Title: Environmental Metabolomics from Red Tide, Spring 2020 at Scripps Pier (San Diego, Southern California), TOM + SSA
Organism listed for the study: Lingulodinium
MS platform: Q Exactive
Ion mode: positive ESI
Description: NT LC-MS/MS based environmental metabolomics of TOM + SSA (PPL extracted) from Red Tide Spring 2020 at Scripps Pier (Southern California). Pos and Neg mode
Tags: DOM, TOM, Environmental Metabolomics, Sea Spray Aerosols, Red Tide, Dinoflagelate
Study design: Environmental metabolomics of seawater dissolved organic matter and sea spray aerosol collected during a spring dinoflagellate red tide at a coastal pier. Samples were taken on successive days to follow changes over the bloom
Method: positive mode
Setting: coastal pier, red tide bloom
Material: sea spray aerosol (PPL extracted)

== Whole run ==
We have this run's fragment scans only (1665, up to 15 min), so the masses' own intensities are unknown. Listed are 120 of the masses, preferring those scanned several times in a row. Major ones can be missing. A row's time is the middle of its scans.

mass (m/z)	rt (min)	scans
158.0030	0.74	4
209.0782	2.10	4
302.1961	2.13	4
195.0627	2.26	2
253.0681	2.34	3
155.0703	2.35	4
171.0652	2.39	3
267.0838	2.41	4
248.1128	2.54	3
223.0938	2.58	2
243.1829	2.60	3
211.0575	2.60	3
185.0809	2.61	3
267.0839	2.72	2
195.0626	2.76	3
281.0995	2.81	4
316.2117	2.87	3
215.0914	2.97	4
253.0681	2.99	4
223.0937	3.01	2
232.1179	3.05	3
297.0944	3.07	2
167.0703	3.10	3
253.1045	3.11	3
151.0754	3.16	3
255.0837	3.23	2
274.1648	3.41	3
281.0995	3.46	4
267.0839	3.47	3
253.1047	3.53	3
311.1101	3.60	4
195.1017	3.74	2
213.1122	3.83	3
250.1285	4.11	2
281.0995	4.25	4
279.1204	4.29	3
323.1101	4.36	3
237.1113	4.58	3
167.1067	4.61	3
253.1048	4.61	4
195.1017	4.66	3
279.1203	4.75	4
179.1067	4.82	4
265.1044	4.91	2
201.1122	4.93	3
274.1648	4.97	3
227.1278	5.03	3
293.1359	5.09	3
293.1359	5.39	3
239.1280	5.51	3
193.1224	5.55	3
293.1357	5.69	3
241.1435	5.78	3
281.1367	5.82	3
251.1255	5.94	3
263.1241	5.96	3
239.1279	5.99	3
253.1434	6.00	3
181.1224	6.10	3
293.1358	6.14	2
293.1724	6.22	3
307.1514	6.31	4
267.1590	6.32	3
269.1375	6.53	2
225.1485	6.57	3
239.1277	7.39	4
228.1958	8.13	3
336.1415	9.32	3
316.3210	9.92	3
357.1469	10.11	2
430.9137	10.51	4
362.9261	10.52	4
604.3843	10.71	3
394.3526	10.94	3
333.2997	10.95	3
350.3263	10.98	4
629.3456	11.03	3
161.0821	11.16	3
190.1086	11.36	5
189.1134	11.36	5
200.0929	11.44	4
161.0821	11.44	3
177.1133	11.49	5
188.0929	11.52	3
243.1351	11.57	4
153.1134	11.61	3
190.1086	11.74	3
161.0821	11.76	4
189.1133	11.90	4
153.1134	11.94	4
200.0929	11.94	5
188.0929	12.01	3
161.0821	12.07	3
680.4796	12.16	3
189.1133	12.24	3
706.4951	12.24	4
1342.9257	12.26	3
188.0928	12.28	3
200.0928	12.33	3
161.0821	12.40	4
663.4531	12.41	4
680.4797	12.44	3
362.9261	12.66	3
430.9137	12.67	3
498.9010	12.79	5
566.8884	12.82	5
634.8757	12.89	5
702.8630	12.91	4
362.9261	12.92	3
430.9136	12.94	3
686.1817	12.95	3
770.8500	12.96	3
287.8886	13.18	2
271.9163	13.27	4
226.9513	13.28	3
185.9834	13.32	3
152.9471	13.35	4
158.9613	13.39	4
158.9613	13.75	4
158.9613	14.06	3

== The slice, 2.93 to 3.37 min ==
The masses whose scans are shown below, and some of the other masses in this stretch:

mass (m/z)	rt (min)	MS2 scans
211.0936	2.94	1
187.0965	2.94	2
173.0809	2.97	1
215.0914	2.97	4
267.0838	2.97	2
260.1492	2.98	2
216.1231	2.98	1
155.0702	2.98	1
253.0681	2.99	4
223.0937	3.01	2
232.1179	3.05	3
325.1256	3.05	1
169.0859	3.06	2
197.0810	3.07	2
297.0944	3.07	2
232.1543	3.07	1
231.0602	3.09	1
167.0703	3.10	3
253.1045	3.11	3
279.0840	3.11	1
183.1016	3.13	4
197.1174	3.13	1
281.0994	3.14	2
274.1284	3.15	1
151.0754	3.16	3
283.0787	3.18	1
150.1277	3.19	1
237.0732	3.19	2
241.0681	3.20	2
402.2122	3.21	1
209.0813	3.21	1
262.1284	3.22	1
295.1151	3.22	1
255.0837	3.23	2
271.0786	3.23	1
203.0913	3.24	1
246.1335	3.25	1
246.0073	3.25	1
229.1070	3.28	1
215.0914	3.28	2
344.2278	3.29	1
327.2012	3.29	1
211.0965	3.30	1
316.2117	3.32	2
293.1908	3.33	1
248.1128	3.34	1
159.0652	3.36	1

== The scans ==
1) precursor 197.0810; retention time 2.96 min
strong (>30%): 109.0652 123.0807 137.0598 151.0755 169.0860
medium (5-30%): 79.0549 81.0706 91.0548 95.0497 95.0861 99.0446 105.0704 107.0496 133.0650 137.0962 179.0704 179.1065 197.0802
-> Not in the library, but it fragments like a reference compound (CC(C(=O)O)=C1CCC2(C)CCC(=O)C(C)C2C1=O) offset by -68.0626 = -C5H8. Ion C10H13O4+, neutral C10H12O4. Treat the relationship as a lead only.
Fragment ions:
m/z 79.0549 C6H7+
m/z 81.0706 C6H9+
m/z 91.0548 C7H7+
m/z 95.0497 C6H7O+
m/z 95.0861 C7H11+
m/z 105.0704 C8H9+
m/z 107.0496 C7H7O+
m/z 109.0652 C7H9O+
m/z 123.0807 C8H11O+
m/z 133.0650 C9H9O+
m/z 137.0598 C8H9O2+
m/z 151.0755 C9H11O2+
m/z 169.0860 C9H13O3+
m/z 179.0704 C10H11O3+
m/z 197.0802 C10H13O4+ (precursor)

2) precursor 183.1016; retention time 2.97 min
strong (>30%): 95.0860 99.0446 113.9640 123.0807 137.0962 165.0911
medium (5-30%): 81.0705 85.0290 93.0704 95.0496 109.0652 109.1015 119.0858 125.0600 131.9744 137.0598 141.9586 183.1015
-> Composition C10H15O3+; not identified further. Confidence 0.99.
Fragment ions:
m/z 81.0705 C6H9+
m/z 85.0290 C4H5O2+
m/z 93.0704 C7H9+
m/z 95.0496 C6H7O+
m/z 95.0860 C7H11+
m/z 99.0446 C5H7O2+
m/z 109.0652 C7H9O+
m/z 109.1015 C8H13+
m/z 119.0858 C9H11+
m/z 123.0807 C8H11O+
m/z 125.0600 C7H9O2+
m/z 137.0598 C8H9O2+
m/z 137.0962 C9H13O+
m/z 165.0911 C10H13O2+
m/z 183.1015 C10H15O3+ (precursor)

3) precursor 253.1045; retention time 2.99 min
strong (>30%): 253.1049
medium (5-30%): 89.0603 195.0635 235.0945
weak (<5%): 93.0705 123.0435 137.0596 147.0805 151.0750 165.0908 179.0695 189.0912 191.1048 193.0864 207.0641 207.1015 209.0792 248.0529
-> Ion C11H18NaO5+, likely [M+Na]+ of C11H18O5; structure open. Confidence 0.95.
Fragment ions:
m/z 89.0603 C4H9O2+
m/z 93.0705 C7H9+
m/z 123.0435 C7H7O2+
m/z 137.0596 C8H9O2+
m/z 147.0805 C10H11O+
m/z 151.0750 C9H11O2+
m/z 165.0908 C10H13O2+
m/z 191.1048 C10H16NaO2+
m/z 193.0864 C11H13O3+
m/z 195.0635 C8H12NaO4+
m/z 207.0641 C9H12NaO4+
m/z 209.0792 C9H14NaO4+
m/z 235.0945 C11H16NaO4+
m/z 253.1049 C11H18NaO5+ (precursor)

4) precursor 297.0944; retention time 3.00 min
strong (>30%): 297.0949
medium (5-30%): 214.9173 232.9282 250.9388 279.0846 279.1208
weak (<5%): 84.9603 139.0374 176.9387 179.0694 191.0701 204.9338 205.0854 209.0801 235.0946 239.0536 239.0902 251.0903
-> Ion C12H18NaO7+, likely [M+Na]+ of C12H18O7; structure open.

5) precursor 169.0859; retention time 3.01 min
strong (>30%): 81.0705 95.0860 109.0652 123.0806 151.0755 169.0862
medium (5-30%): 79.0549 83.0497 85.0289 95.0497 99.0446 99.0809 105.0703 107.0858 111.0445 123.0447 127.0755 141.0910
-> Composition C9H13O3+; not identified further. Confidence 1.00.
Fragment ions:
m/z 79.0549 C6H7+
m/z 81.0705 C6H9+
m/z 83.0497 C5H7O+
m/z 85.0289 C4H5O2+
m/z 95.0497 C6H7O+
m/z 95.0860 C7H11+
m/z 99.0446 C5H7O2+
m/z 99.0809 C6H11O+
m/z 105.0703 C8H9+
m/z 107.0858 C8H11+
m/z 109.0652 C7H9O+
m/z 111.0445 C6H7O2+
m/z 123.0447 C7H7O2+
m/z 123.0806 C8H11O+
m/z 127.0755 C7H11O2+
m/z 141.0910 C8H13O2+
m/z 151.0755 C9H11O2+
m/z 169.0862 C9H13O3+ (precursor)

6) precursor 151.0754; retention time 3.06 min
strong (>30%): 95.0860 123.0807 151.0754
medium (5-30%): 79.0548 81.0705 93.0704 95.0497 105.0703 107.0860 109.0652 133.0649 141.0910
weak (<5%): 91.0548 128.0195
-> Composition C9H11O2+; not identified further. Confidence 1.00.
Fragment ions:
m/z 79.0548 C6H7+
m/z 81.0705 C6H9+
m/z 93.0704 C7H9+
m/z 95.0497 C6H7O+
m/z 95.0860 C7H11+
m/z 105.0703 C8H9+
m/z 107.0860 C8H11+
m/z 109.0652 C7H9O+
m/z 123.0807 C8H11O+
m/z 133.0649 C9H9O+
m/z 151.0754 C9H11O2+ (precursor)

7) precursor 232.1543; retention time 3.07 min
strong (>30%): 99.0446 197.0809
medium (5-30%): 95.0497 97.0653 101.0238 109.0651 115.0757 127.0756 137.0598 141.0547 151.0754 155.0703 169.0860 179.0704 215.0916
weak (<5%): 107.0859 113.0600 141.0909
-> Ion C11H22NO4+, likely [M+NH4]+ of C11H18O4; structure open. Confidence 0.82.
Fragment ions:
m/z 95.0497 C6H7O+
m/z 97.0653 C6H9O+
m/z 99.0446 C5H7O2+
m/z 101.0238 C4H5O3+
m/z 109.0651 C7H9O+
m/z 115.0757 C6H11O2+
m/z 127.0756 C7H11O2+
m/z 137.0598 C8H9O2+
m/z 151.0754 C9H11O2+
m/z 155.0703 C8H11O3+
m/z 169.0860 C9H13O3+

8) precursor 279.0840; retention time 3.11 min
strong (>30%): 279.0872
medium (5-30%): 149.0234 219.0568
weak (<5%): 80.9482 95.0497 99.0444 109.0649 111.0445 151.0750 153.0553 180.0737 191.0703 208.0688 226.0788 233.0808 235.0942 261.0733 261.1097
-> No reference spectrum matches. No confident formula. Precursor loses H2O to 261.0733. By mass alone: 153.0553 C8H9O3+, 111.0445 C6H7O2+, 109.0649 C7H9O+, 99.0444 C5H7O2+, 95.0497 C6H7O+.

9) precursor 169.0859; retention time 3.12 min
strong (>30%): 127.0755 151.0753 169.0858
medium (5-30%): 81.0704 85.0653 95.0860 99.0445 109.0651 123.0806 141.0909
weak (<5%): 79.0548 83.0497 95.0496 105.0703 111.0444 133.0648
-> Composition C9H13O3+; not identified further. Confidence 1.00.
Fragment ions:
m/z 81.0704 C6H9+
m/z 83.0497 C5H7O+
m/z 85.0653 C5H9O+
m/z 95.0860 C7H11+
m/z 99.0445 C5H7O2+
m/z 109.0651 C7H9O+
m/z 111.0444 C6H7O2+
m/z 123.0806 C8H11O+
m/z 127.0755 C7H11O2+
m/z 141.0909 C8H13O2+
m/z 151.0753 C9H11O2+
m/z 169.0858 C9H13O3+ (precursor)

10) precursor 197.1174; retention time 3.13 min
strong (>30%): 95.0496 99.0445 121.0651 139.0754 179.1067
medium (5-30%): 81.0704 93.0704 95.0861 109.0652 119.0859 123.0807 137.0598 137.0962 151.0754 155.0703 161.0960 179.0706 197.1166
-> Composition C11H17O3+; not identified further. Confidence 0.99.
Fragment ions:
m/z 81.0704 C6H9+
m/z 93.0704 C7H9+
m/z 95.0496 C6H7O+
m/z 95.0861 C7H11+
m/z 99.0445 C5H7O2+
m/z 109.0652 C7H9O+
m/z 119.0859 C9H11+
m/z 121.0651 C8H9O+
m/z 123.0807 C8H11O+
m/z 137.0598 C8H9O2+
m/z 137.0962 C9H13O+
m/z 139.0754 C8H11O2+
m/z 151.0754 C9H11O2+
m/z 155.0703 C8H11O3+
m/z 161.0960 C11H13O+
m/z 179.1067 C11H15O2+
m/z 197.1166 C11H17O3+ (precursor)

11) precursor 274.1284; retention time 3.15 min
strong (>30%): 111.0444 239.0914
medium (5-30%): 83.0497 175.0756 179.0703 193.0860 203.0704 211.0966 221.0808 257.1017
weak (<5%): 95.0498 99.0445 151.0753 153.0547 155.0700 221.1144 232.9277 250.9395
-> Composition C12H20NO6+; not identified further. Confidence 1.00.
Fragment ions:
m/z 83.0497 C5H7O+
m/z 99.0445 C5H7O2+
m/z 111.0444 C6H7O2+
m/z 155.0700 C8H11O3+
m/z 175.0756 C11H11O2+
m/z 179.0703 C10H11O3+
m/z 193.0860 C11H13O3+
m/z 203.0704 C12H11O3+
m/z 211.0966 C11H15O4+
m/z 221.0808 C12H13O4+
m/z 239.0914 C12H15O5+

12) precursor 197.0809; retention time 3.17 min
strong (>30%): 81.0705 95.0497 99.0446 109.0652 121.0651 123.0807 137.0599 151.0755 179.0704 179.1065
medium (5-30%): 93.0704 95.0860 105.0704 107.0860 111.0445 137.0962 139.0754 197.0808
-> Composition C10H13O4+; not identified further. Confidence 1.00.
Fragment ions:
m/z 81.0705 C6H9+
m/z 93.0704 C7H9+
m/z 95.0497 C6H7O+
m/z 95.0860 C7H11+
m/z 99.0446 C5H7O2+
m/z 105.0704 C8H9+
m/z 107.0860 C8H11+
m/z 109.0652 C7H9O+
m/z 111.0445 C6H7O2+
m/z 121.0651 C8H9O+
m/z 123.0807 C8H11O+
m/z 137.0599 C8H9O2+
m/z 139.0754 C8H11O2+
m/z 151.0755 C9H11O2+
m/z 179.0704 C10H11O3+
m/z 197.0808 C10H13O4+ (precursor)

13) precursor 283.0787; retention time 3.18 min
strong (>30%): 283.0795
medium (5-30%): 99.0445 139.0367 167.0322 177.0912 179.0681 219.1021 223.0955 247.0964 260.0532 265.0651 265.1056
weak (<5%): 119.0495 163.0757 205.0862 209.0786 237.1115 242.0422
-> Ion C11H16NaO7+, likely [M+Na]+ of C11H16O7; structure open. Confidence 0.83.
Fragment ions:
m/z 99.0445 C5H7O2+
m/z 119.0495 C8H7O+
m/z 139.0367 C5H8NaO3+
m/z 163.0757 C10H11O2+
m/z 167.0322 C6H8NaO4+
m/z 179.0681 C8H12NaO3+
m/z 209.0786 C9H14NaO4+
m/z 283.0795 C11H16NaO7+ (precursor)

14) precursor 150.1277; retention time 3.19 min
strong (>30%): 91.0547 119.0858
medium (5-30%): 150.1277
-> Composition C10H16N+; not identified further. Confidence 1.00.
Fragment ions:
m/z 91.0547 C7H7+
m/z 119.0858 C9H11+
m/z 150.1277 C10H16N+ (precursor)

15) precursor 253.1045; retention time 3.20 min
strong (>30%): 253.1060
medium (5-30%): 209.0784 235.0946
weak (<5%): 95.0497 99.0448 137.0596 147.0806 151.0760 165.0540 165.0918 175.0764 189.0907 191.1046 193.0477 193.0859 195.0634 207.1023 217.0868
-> Ion C11H18NaO5+, likely [M+Na]+ of C11H18O5; structure open. Confidence 0.98.
Fragment ions:
m/z 95.0497 C6H7O+
m/z 99.0448 C5H7O2+
m/z 137.0596 C8H9O2+
m/z 147.0806 C10H11O+
m/z 151.0760 C9H11O2+
m/z 165.0918 C10H13O2+
m/z 175.0764 C11H11O2+
m/z 191.1046 C10H16NaO2+
m/z 193.0477 C8H10NaO4+
m/z 193.0859 C11H13O3+
m/z 195.0634 C8H12NaO4+
m/z 209.0784 C9H14NaO4+
m/z 235.0946 C11H16NaO4+
m/z 253.1060 C11H18NaO5+ (precursor)

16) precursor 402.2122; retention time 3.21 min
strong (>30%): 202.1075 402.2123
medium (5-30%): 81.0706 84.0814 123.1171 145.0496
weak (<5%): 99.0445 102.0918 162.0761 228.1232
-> Composition C19H32NO8+; not identified further. Confidence 0.98.
Fragment ions:
m/z 81.0706 C6H9+
m/z 84.0814 C5H10N+
m/z 102.0918 C5H12NO+
m/z 123.1171 C9H15+
m/z 145.0496 C6H9O4+
m/z 162.0761 C6H12NO4+
m/z 202.1075 C9H16NO4+
m/z 228.1232 C11H18NO4+
m/z 402.2123 C19H32NO8+ (precursor)

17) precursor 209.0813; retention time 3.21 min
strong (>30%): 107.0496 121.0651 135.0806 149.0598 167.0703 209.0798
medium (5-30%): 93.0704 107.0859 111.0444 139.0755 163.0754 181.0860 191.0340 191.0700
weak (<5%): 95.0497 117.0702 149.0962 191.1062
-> Composition C11H13O4+; not identified further. Confidence 1.00.
Fragment ions:
m/z 93.0704 C7H9+
m/z 107.0496 C7H7O+
m/z 107.0859 C8H11+
m/z 111.0444 C6H7O2+
m/z 117.0702 C9H9+
m/z 121.0651 C8H9O+
m/z 135.0806 C9H11O+
m/z 139.0755 C8H11O2+
m/z 149.0598 C9H9O2+
m/z 163.0754 C10H11O2+
m/z 167.0703 C9H11O3+
m/z 181.0860 C10H13O3+
m/z 191.0700 C11H11O3+
m/z 209.0798 C11H13O4+ (precursor)

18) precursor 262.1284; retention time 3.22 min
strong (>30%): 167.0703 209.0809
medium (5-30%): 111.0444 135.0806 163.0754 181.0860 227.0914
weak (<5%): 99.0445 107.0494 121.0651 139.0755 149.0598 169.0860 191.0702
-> Ion C11H20NO6+, likely [M+NH4]+ of C11H16O6; structure open. Confidence 0.98.
Fragment ions:
m/z 111.0444 C6H7O2+
m/z 135.0806 C9H11O+
m/z 163.0754 C10H11O2+
m/z 167.0703 C9H11O3+
m/z 181.0860 C10H13O3+
m/z 209.0809 C11H13O4+
m/z 227.0914 C11H15O5+

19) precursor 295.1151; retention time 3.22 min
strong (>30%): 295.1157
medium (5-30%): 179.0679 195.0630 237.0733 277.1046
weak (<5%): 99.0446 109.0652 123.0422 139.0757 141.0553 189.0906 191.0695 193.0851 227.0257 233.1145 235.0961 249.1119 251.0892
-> Ion C13H20NaO6+, likely [M+Na]+ of C13H20O6; structure open. Confidence 0.97.
Fragment ions:
m/z 99.0446 C5H7O2+
m/z 109.0652 C7H9O+
m/z 123.0422 C5H8NaO2+
m/z 139.0757 C8H11O2+
m/z 141.0553 C7H9O3+
m/z 179.0679 C8H12NaO3+
m/z 189.0906 C12H13O2+
m/z 195.0630 C8H12NaO4+
m/z 237.0733 C10H14NaO5+
m/z 251.0892 C11H16NaO5+
m/z 277.1046 C13H18NaO5+
m/z 295.1157 C13H20NaO6+ (precursor)

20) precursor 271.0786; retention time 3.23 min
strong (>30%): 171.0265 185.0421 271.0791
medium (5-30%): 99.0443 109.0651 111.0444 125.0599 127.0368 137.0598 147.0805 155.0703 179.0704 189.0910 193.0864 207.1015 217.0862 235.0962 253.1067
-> Best ion formula, uncertain: C10H16NaO7+. Confidence 0.84.
Fragment ions:
m/z 99.0443 C5H7O2+
m/z 109.0651 C7H9O+
m/z 111.0444 C6H7O2+
m/z 125.0599 C7H9O2+
m/z 127.0368 C4H8NaO3+
m/z 137.0598 C8H9O2+
m/z 155.0703 C8H11O3+
m/z 171.0265 C5H8NaO5+
m/z 179.0704 C10H11O3+
m/z 185.0421 C6H10NaO5+
m/z 271.0791 C10H16NaO7+ (precursor)

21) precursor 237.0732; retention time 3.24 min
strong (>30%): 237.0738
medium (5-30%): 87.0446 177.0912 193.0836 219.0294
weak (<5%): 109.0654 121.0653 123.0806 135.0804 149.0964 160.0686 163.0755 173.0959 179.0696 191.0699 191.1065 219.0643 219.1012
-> Ion C10H14NaO5+, likely [M+Na]+ of C10H14O5; structure open. Confidence 0.87.
Fragment ions:
m/z 87.0446 C4H7O2+
m/z 109.0654 C7H9O+
m/z 121.0653 C8H9O+
m/z 123.0806 C8H11O+
m/z 135.0804 C9H11O+
m/z 163.0755 C10H11O2+
m/z 193.0836 C9H14NaO3+
m/z 219.0643 C10H12NaO4+
m/z 237.0738 C10H14NaO5+ (precursor)

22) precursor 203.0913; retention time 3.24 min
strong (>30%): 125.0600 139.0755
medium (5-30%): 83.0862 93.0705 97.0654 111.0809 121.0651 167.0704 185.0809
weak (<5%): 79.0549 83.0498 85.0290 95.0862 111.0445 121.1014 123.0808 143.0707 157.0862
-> Ion C9H15O5+, likely [M+H]+ of C9H14O5; structure open. Confidence 0.86.
Fragment ions:
m/z 83.0862 C6H11+
m/z 93.0705 C7H9+
m/z 95.0862 C7H11+
m/z 97.0654 C6H9O+
m/z 111.0809 C7H11O+
m/z 121.0651 C8H9O+
m/z 125.0600 C7H9O2+
m/z 139.0755 C8H11O2+
m/z 157.0862 C8H13O3+
m/z 167.0704 C9H11O3+
m/z 185.0809 C9H13O4+

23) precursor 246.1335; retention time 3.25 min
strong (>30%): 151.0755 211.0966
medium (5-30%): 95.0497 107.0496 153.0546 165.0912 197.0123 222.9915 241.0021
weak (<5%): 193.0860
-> Ion C11H20NO5+, likely [M+NH4]+ of C11H16O5; structure open. Confidence 0.98.
Fragment ions:
m/z 95.0497 C6H7O+
m/z 107.0496 C7H7O+
m/z 151.0755 C9H11O2+
m/z 153.0546 C8H9O3+
m/z 165.0912 C10H13O2+
m/z 211.0966 C11H15O4+
Ranked candidates for C11H16O5 [M+NH4]+:
4,7,10-trioxoundecanoic acid, CC(=O)CCC(=O)CCC(=O)CCC(=O)O, p=0.33
something else, p=0.67

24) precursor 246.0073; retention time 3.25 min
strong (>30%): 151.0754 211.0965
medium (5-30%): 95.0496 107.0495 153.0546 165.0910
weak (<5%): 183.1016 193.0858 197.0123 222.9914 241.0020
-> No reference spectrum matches. No confident formula. By mass alone: 107.0495 C7H7O+, 95.0496 C6H7O+.

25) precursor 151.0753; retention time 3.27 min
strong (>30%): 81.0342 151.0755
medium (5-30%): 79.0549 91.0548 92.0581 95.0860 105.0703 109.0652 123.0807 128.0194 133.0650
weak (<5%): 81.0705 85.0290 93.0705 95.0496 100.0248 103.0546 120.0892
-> Composition C9H11O2+; not identified further. Confidence 1.00.
Fragment ions:
m/z 79.0549 C6H7+
m/z 81.0342 C5H5O+
m/z 81.0705 C6H9+
m/z 91.0548 C7H7+
m/z 95.0496 C6H7O+
m/z 95.0860 C7H11+
m/z 105.0703 C8H9+
m/z 109.0652 C7H9O+
m/z 123.0807 C8H11O+
m/z 133.0650 C9H9O+
m/z 151.0755 C9H11O2+ (precursor)

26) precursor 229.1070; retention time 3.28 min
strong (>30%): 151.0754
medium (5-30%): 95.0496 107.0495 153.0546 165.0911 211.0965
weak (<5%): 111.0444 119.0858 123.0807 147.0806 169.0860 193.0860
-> Appears at about the same time as scan 23, and the two masses fit one molecule, C11H16O5, as [M+NH4]+ there and [M+H]+ here. The ion is then C11H17O5+.
Fragment ions:
m/z 95.0496 C6H7O+
m/z 107.0495 C7H7O+
m/z 151.0754 C9H11O2+
m/z 153.0546 C8H9O3+
m/z 165.0911 C10H13O2+
m/z 193.0860 C11H13O3+
m/z 211.0965 C11H15O4+

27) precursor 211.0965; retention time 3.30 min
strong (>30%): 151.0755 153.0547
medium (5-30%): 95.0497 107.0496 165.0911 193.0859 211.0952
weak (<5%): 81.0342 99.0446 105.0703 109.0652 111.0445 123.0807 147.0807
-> Appears at about the same time as scan 23, and the two masses fit one molecule, C11H16O5, as [M+NH4]+ there and [M+H-H2O]+ here. So this ion is probably C11H15O4+.
Fragment ions:
m/z 95.0497 C6H7O+
m/z 107.0496 C7H7O+
m/z 151.0755 C9H11O2+
m/z 153.0547 C8H9O3+
m/z 165.0911 C10H13O2+
m/z 193.0859 C11H13O3+
m/z 211.0952 C11H15O4+ (precursor)

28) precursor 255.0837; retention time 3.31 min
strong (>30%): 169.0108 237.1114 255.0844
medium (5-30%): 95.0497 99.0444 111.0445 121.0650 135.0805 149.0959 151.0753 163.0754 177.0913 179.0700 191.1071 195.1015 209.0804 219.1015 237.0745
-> Ion C10H16NaO6+, likely [M+Na]+ of C10H16O6; structure open. Confidence 0.80.
Fragment ions:
m/z 95.0497 C6H7O+
m/z 99.0444 C5H7O2+
m/z 111.0445 C6H7O2+
m/z 121.0650 C8H9O+
m/z 135.0805 C9H11O+
m/z 151.0753 C9H11O2+
m/z 163.0754 C10H11O2+
m/z 169.0108 C5H6NaO5+
m/z 179.0700 C10H11O3+
m/z 237.0745 C10H14NaO5+
m/z 255.0844 C10H16NaO6+ (precursor)

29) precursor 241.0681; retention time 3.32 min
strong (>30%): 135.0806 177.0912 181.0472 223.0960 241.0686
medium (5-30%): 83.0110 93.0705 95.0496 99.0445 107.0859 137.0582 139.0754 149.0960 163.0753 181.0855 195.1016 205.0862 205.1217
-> Tentatively triacetin, CC(=O)OCC(COC(C)=O)OC(C)=O or a related isomer (C9H14O6, [M+Na]+). Confidence 0.59.
Fragment ions:
m/z 83.0110 C2H4NaO2+
m/z 93.0705 C7H9+
m/z 95.0496 C6H7O+
m/z 99.0445 C5H7O2+
m/z 137.0582 C6H10NaO2+
m/z 139.0754 C8H11O2+
m/z 181.0472 C7H10NaO4+
m/z 241.0686 C9H14NaO6+ (precursor)

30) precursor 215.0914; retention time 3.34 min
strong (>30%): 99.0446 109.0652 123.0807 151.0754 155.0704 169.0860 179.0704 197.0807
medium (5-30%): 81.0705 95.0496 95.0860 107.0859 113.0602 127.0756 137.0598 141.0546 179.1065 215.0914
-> Ion C10H15O5+, likely [M+H]+ of C10H14O5; structure open. Confidence 0.90.
Fragment ions:
m/z 81.0705 C6H9+
m/z 95.0496 C6H7O+
m/z 95.0860 C7H11+
m/z 99.0446 C5H7O2+
m/z 107.0859 C8H11+
m/z 109.0652 C7H9O+
m/z 113.0602 C6H9O2+
m/z 123.0807 C8H11O+
m/z 127.0756 C7H11O2+
m/z 137.0598 C8H9O2+
m/z 141.0546 C7H9O3+
m/z 151.0754 C9H11O2+
m/z 155.0704 C8H11O3+
m/z 169.0860 C9H13O3+
m/z 179.0704 C10H11O3+
m/z 197.0807 C10H13O4+
m/z 215.0914 C10H15O5+ (precursor)

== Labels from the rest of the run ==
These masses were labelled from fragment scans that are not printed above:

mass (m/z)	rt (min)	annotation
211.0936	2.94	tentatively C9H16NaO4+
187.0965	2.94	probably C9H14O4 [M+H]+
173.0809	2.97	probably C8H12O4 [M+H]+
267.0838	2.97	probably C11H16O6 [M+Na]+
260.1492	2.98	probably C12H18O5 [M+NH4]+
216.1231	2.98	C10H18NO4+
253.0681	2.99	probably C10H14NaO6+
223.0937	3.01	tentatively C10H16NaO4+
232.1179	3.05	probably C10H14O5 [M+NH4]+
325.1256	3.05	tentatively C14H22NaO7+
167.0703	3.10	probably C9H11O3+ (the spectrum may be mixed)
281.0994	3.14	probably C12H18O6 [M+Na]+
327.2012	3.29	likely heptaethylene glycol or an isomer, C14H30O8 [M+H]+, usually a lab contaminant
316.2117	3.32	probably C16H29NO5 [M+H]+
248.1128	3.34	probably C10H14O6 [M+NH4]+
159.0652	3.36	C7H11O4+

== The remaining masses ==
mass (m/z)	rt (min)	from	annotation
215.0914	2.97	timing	probably [M+H]+ of the molecule that gives 232.1179 (C10H14O5)
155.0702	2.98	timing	probably [M+H-H2O]+ of the molecule that gives 173.0809 (C8H12O4)
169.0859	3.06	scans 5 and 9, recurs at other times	C9H13O3+ (perhaps background, or a peak's tail)
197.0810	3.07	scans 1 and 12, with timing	probably [M+H-H2O]+ of the molecule that gives 232.1179 (C10H14O5)
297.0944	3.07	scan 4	probably C12H18O7 [M+Na]+
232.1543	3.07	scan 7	probably C11H18O4 [M+NH4]+
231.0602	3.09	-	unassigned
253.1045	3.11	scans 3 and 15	probably C11H18O5 [M+Na]+
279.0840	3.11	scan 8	unassigned
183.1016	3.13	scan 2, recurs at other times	C10H15O3+ (perhaps background, or a peak's tail)
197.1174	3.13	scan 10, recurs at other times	C11H17O3+ (perhaps background, or a peak's tail)
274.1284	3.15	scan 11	C12H20NO6+
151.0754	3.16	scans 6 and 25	C9H11O2+
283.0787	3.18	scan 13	probably C11H16O7 [M+Na]+
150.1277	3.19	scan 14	C10H16N+
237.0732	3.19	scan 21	probably C10H14O5 [M+Na]+
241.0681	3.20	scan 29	tentatively triacetin or an isomer, C9H14O6 [M+Na]+
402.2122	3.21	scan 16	C19H32NO8+
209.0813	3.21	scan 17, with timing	probably [M+H-2H2O]+ of the molecule that gives 262.1284 (C11H16O6)
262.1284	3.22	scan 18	probably C11H16O6 [M+NH4]+
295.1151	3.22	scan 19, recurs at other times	probably C13H20O6 [M+Na]+ (perhaps background, or a peak's tail)
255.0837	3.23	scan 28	probably C10H16O6 [M+Na]+
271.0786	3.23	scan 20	tentatively C10H16NaO7+
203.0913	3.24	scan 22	probably C9H14O5 [M+H]+
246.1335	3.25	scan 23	probably C11H16O5 [M+NH4]+
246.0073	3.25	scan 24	unassigned
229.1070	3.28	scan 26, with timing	probably [M+H]+ of the molecule that gives 246.1335 (C11H16O5)
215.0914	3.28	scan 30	probably C10H14O5 [M+H]+
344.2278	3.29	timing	probably [M+NH4]+ of the molecule that gives 327.2012 (likely heptaethylene glycol or an isomer), usually a lab contaminant
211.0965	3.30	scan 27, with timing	probably [M+H-H2O]+ of the molecule that gives 246.1335 (C11H16O5)
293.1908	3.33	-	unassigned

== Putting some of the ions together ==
- At 2.97 min, 2 masses probably come from one molecule, C8H12O4: 173.0809 [M+H]+ and 155.0702 [M+H-H2O]+.
- At 3.05 min, 3 masses probably come from one molecule, C10H14O5: 232.1179 [M+NH4]+, 215.0914 [M+H]+ and 197.0810 [M+H-H2O]+.
- At 3.22 min, 2 masses probably come from one molecule, C11H16O6: 262.1284 [M+NH4]+ and 209.0813 [M+H-2H2O]+.
- At 3.25 min, 3 masses probably come from one molecule, C11H16O5: 246.1335 [M+NH4]+, 229.1070 [M+H]+ and 211.0965 [M+H-H2O]+.
- At 3.29 min, 2 masses probably come from one molecule, likely heptaethylene glycol or an isomer (C14H30O8), usually a lab contaminant: 327.2012 [M+H]+ and 344.2278 [M+NH4]+.